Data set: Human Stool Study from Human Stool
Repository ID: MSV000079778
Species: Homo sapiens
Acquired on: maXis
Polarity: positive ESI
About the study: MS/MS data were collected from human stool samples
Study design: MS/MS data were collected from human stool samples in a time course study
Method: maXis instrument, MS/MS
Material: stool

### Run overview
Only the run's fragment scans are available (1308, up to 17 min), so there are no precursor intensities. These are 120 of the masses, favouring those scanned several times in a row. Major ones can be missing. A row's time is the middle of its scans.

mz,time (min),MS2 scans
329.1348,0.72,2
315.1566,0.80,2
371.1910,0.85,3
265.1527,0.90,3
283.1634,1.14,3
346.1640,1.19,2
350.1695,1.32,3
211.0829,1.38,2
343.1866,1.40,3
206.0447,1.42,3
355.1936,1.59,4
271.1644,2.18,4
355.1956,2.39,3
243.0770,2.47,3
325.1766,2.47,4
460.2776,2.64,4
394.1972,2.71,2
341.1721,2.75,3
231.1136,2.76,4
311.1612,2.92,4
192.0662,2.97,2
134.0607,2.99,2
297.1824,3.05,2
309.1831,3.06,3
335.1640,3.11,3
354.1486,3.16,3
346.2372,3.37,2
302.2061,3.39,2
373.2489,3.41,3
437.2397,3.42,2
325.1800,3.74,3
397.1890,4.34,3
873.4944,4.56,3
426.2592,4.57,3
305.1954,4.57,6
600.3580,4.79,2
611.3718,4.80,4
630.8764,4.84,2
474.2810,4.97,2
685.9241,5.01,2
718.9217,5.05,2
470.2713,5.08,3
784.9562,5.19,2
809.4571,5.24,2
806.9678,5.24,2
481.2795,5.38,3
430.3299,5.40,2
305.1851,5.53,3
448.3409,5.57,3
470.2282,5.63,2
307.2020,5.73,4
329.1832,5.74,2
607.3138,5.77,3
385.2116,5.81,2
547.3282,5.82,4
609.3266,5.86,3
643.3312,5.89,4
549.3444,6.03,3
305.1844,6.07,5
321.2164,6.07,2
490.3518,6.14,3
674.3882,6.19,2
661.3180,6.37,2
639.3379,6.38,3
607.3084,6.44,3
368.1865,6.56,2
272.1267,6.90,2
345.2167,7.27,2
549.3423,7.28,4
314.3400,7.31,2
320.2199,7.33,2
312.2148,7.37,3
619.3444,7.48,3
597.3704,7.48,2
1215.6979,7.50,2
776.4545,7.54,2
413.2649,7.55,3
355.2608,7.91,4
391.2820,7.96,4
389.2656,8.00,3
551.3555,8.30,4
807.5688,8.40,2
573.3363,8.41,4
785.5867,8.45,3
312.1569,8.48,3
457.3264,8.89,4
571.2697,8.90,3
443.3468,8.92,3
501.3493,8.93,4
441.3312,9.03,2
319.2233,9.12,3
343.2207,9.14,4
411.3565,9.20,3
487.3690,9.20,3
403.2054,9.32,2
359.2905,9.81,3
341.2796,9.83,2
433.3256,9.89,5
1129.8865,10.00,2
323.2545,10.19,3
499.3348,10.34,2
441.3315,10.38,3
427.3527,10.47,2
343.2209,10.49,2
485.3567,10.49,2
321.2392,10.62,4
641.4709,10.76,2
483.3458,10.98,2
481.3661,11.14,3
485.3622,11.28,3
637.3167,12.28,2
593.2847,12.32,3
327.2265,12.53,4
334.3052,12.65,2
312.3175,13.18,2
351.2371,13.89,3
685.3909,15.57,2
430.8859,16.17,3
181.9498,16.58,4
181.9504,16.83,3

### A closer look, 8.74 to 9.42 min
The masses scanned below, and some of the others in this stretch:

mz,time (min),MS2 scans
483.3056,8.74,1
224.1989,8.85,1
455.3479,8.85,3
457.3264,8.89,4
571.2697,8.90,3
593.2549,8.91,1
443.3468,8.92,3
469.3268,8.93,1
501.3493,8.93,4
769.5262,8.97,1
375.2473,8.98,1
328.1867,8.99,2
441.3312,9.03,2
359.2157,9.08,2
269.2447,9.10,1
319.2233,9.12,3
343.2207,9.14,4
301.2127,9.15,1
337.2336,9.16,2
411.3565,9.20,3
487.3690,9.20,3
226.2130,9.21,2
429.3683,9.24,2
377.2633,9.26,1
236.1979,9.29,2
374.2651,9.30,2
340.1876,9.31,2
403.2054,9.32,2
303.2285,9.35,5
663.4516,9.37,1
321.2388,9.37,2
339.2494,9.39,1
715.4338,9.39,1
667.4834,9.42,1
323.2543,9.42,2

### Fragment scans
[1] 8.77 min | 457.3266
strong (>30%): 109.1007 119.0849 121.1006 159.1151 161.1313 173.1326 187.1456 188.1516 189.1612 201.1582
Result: Ion formula C29H45O4+; adduct and structure open. Estimated probability 1.00.
Peaks: m/z 189.1612 C14H21+ | m/z 187.1456 C14H19+ | m/z 161.1313 C12H17+ | m/z 159.1151 C12H15+ | m/z 121.1006 C9H13+ | m/z 119.0849 C9H11+ | m/z 109.1007 C8H13+

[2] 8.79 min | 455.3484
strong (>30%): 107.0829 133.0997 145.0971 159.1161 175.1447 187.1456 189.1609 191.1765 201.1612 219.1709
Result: Ion formula C30H47O3+; adduct and structure open. This scan alone may not settle the call. Much of the strong signal is not assigned to this ion.

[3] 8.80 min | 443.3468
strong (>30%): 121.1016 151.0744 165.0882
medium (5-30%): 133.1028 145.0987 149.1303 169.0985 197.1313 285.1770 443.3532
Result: Tentative composition C29H47O3+. This scan alone may not settle the call. Much of the strong signal is not assigned to this ion.

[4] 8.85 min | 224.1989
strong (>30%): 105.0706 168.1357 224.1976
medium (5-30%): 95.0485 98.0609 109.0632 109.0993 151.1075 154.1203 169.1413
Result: Ion formula C14H26NO+; adduct and structure open. This scan alone may not settle the call.

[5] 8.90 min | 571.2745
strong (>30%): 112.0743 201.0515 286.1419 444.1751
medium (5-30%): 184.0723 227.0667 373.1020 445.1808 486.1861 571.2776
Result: Ion formula C34H39N2O6+; adduct and structure open. Estimated probability 1.00. Class: Benzodioxoles.
Peaks: m/z 571.2776 precursor | m/z 486.1861 C29H28NO6+ | m/z 444.1751 C27H26NO5+ | m/z 373.1020 C23H17O5+ | m/z 286.1419 C17H20NO3+ | m/z 112.0743 C6H10NO+

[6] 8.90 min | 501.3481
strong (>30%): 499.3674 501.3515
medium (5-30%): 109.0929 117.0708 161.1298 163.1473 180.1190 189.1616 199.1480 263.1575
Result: Fragments with one fitting formula: 163.1473 C12H19+.

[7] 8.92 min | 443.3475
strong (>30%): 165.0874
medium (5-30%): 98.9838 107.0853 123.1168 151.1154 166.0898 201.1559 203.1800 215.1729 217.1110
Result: Tentative composition C29H47O3+. This scan alone may not settle the call. Much of the strong signal is not assigned to this ion.

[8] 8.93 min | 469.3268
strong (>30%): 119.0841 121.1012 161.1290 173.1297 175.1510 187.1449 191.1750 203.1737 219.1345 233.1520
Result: Tentative composition C30H45O4+. This scan alone may not settle the call. Much of the strong signal is not assigned to this ion.

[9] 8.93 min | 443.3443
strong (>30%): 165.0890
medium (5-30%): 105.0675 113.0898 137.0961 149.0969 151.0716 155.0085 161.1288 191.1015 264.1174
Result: Fragments with one fitting formula: 137.0961 C9H13O+.

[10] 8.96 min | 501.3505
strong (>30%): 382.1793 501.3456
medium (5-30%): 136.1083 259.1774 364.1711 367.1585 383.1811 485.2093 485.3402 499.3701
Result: Tentative composition C31H49O5+. This scan alone may not settle the call. Much of the strong signal is not assigned to this ion.

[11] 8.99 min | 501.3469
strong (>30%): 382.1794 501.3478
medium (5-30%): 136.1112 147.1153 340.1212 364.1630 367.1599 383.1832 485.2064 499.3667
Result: Fragments with one fitting formula: 147.1153 C11H15+, 136.1112 C9H14N+.

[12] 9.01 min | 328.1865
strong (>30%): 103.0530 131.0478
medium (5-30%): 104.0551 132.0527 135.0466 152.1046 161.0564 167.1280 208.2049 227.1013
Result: Tentative composition C20H26NO3+. This scan alone may not settle the call. Estimated probability 0.87.
Peaks: m/z 131.0478 C9H7O+ | m/z 103.0530 C8H7+

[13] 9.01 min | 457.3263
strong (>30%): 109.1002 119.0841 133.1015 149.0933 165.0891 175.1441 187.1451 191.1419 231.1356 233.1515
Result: Tentative composition C29H45O4+. This scan alone may not settle the call.

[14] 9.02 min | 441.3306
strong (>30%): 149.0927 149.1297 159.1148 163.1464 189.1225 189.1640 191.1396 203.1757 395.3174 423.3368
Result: Tentative composition C29H45O3+. This scan alone may not settle the call. Much of the strong signal is not assigned to this ion.

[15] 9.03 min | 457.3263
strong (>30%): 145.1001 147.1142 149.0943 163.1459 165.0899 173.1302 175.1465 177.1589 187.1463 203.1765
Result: Tentative composition C29H45O4+.

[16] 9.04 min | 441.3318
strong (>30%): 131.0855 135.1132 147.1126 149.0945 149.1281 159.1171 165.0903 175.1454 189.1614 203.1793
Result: Tentative composition C29H45O3+.

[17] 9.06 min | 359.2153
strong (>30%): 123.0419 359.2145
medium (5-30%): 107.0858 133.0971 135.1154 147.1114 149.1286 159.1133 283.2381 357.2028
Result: Tentative composition C20H32NaO4+. This scan alone may not settle the call.

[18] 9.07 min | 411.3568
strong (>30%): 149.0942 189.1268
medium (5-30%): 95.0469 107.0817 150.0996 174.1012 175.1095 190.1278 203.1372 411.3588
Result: Likely the lipid FA 18:1 amide of lysine (C24H46N2O3, [M+H]+). Estimated probability 0.74.
Peaks: m/z 411.3588 precursor | m/z 203.1372 C9H19N2O3+ | m/z 189.1268 C13H17O+ | m/z 175.1095 C12H15O+ | m/z 149.0942 C10H13O+ | m/z 107.0817 C3H11N2O2+

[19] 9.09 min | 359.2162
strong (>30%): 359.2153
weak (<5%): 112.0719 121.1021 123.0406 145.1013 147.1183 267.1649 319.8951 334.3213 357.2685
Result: Tentative composition C20H32NaO4+.

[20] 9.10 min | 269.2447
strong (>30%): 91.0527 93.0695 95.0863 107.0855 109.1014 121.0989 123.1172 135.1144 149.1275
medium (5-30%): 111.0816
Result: Tentative composition C17H33O2+. This scan alone may not settle the call. Much of the strong signal is not assigned to this ion.

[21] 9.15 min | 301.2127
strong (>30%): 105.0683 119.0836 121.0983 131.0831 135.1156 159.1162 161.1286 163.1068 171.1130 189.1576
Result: Tentative composition C20H29O2+. Much of the strong signal is not assigned to this ion.

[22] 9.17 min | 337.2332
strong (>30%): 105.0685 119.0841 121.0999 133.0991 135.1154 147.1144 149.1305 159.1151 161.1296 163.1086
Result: Ion formula C20H33O4+; adduct and structure open.

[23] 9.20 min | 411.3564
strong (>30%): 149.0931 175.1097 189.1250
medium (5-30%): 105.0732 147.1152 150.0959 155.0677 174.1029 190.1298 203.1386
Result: Likely the lipid FA 18:1 amide of lysine (C24H46N2O3, [M+H]+). Estimated probability 0.74.
Peaks: m/z 203.1386 C9H19N2O3+ | m/z 189.1250 C13H17O+ | m/z 175.1097 C12H15O+ | m/z 174.1029 C12H14O+• | m/z 147.1152 C11H15+

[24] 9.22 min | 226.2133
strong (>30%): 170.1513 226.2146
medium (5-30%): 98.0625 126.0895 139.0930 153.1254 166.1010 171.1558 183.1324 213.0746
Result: Tentative composition C14H28NO+. This scan alone may not settle the call. Much of the strong signal is not assigned to this ion.

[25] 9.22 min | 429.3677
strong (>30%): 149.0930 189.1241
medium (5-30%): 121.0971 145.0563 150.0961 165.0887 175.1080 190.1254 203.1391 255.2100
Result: Tentative composition C29H49O2+. This scan alone may not settle the call. Much of the strong signal is not assigned to this ion.

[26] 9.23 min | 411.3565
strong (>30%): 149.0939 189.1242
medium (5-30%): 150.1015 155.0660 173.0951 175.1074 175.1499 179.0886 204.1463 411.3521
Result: Tentative composition C24H47N2O3+. This scan alone may not settle the call. Much of the strong signal is not assigned to this ion.

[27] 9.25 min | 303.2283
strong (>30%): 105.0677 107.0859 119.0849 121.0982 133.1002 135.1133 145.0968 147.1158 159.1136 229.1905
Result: Ion formula C20H31O2+; adduct and structure open. Much of the strong signal is not assigned to this ion.

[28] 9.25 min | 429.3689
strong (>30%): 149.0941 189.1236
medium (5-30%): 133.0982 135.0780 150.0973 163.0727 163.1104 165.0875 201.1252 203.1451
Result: Tentative composition C29H49O2+. Much of the strong signal is not assigned to this ion.

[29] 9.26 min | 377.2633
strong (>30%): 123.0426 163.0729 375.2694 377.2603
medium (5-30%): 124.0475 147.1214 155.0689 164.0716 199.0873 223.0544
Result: Unknown.

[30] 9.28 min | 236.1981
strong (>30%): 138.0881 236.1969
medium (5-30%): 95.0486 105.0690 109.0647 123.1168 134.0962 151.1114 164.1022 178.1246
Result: Fragments with one fitting formula: 105.0690 C8H9+.

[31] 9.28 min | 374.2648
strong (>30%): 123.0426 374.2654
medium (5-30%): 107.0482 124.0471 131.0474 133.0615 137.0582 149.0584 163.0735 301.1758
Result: Tentative composition C23H36NO3+. Estimated probability 0.78.
Peaks: m/z 374.2654 precursor | m/z 301.1758 C19H25O3+ | m/z 163.0735 C10H11O2+ | m/z 149.0584 C9H9O2+ | m/z 137.0582 C8H9O2+ | m/z 131.0474 C9H7O+ | m/z 123.0426 C7H7O2+ | m/z 107.0482 C7H7O+

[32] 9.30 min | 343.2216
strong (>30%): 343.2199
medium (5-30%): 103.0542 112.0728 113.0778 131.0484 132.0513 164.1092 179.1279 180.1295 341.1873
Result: Ion formula C20H32NaO3+; adduct and structure open. This ion alone may not settle the call.

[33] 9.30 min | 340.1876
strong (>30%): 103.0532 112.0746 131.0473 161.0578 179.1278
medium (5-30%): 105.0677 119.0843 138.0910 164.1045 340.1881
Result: Ion formula C21H26NO3+; adduct and structure open. Estimated probability 0.98.
Peaks: m/z 340.1881 precursor | m/z 161.0578 C10H9O2+ | m/z 138.0910 C8H12NO+ | m/z 131.0473 C9H7O+ | m/z 119.0843 C9H11+ | m/z 112.0746 C6H10NO+ | m/z 103.0532 C8H7+

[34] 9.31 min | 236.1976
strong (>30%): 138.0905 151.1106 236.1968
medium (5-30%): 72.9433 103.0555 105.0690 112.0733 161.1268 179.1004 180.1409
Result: Unknown.

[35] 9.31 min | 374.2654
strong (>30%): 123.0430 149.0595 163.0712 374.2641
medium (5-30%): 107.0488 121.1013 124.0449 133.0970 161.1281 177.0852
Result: Tentative composition C23H36NO3+. Estimated probability 0.56.
Peaks: m/z 374.2641 precursor | m/z 149.0595 C9H9O2+ | m/z 123.0430 C7H7O2+ | m/z 121.1013 C9H13+ | m/z 107.0488 C7H7O+

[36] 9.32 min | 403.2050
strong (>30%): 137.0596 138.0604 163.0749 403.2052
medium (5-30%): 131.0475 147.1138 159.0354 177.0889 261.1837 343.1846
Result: Losses from the precursor: C2H4O2 to 343.1846.

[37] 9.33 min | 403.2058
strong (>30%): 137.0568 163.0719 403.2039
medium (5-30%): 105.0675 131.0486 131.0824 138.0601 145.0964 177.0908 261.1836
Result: Tentative composition C21H32NaO6+. Estimated probability 0.62.
Peaks: m/z 403.2039 precursor | m/z 261.1836 C17H25O2+ | m/z 177.0908 C11H13O2+ | m/z 163.0719 C8H12NaO2+ | m/z 137.0568 C6H10NaO2+ | m/z 131.0486 C9H7O+
Structure candidates for C21H32O6 [M+Na]+, most likely first: Diacetoxy-6-gingerdiol, CCCCCC(CC(CCc1ccc(O)c(OC)c1)OC(C)=O)OC(C)=O: 32% | CCCC(=O)OC(CCc1ccc(O)c(OC)c1)CC(CCC)OC(C)=O (in silico): 3% | not listed: 65%

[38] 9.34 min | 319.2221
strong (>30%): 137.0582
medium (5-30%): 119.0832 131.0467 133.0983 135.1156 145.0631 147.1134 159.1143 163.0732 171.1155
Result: Formula candidates: C18H32NaO3+ 0.11. Fragments with one fitting formula: 135.1156 C10H15+.

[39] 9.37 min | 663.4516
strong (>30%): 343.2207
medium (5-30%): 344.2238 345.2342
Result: Ion formula C40H64NaO6+; adduct and structure open. This ion alone may not settle the call. Estimated probability 0.91.
Peaks: m/z 343.2207 C20H32NaO3+

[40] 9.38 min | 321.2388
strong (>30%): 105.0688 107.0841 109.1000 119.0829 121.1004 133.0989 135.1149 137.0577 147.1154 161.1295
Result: Ion formula C20H33O3+; adduct and structure open. Estimated probability 0.98.
Peaks: m/z 147.1154 C11H15+ | m/z 137.0577 C8H9O2+ | m/z 135.1149 C10H15+ | m/z 121.1004 C9H13+ | m/z 109.1000 C8H13+ | m/z 107.0841 C8H11+ | m/z 105.0688 C8H9+

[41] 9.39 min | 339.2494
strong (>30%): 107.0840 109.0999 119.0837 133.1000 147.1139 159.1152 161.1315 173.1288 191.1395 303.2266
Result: Ion formula C20H35O4+; adduct and structure open.

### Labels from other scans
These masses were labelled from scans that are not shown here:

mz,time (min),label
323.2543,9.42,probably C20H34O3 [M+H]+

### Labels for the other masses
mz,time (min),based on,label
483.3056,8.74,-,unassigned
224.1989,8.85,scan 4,probably C14H26NO+
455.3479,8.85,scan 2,probably C30H47O3+ (the spectrum may be mixed)
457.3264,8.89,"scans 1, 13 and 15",C29H45O4+
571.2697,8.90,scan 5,C34H39N2O6+
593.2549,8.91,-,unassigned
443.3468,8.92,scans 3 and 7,tentatively C29H47O3+ (the spectrum may be mixed)
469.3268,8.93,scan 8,tentatively C30H45O4+ (the spectrum may be mixed)
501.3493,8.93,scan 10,tentatively C31H49O5+ (the spectrum may be mixed)
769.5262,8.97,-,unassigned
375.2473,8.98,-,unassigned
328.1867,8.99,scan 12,tentatively C20H26NO3+
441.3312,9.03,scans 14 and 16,tentatively C29H45O3+ (the spectrum may be mixed)
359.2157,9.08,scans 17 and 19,tentatively C20H32NaO4+
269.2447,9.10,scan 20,tentatively C17H33O2+ (the spectrum may be mixed)
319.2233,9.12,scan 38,unassigned
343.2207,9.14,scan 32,probably C20H32NaO3+
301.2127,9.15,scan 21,tentatively C20H29O2+ (the spectrum may be mixed)
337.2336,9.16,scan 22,probably C20H33O4+
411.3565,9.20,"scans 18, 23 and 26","likely FA 18:1 amide of lysine, C24H46N2O3 [M+H]+"
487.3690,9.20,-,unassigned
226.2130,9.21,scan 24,tentatively C14H28NO+ (the spectrum may be mixed)
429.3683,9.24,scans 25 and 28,tentatively C29H49O2+ (the spectrum may be mixed)
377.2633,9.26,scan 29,unassigned
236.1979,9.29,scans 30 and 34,unassigned
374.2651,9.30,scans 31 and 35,tentatively C23H36NO3+
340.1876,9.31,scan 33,C21H26NO3+
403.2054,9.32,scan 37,tentatively C21H32NaO6+
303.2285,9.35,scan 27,probably C20H31O2+ (the spectrum may be mixed)
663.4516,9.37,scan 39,probably C40H64NaO6+
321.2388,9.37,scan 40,C20H33O3+
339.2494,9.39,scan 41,probably C20H35O4+
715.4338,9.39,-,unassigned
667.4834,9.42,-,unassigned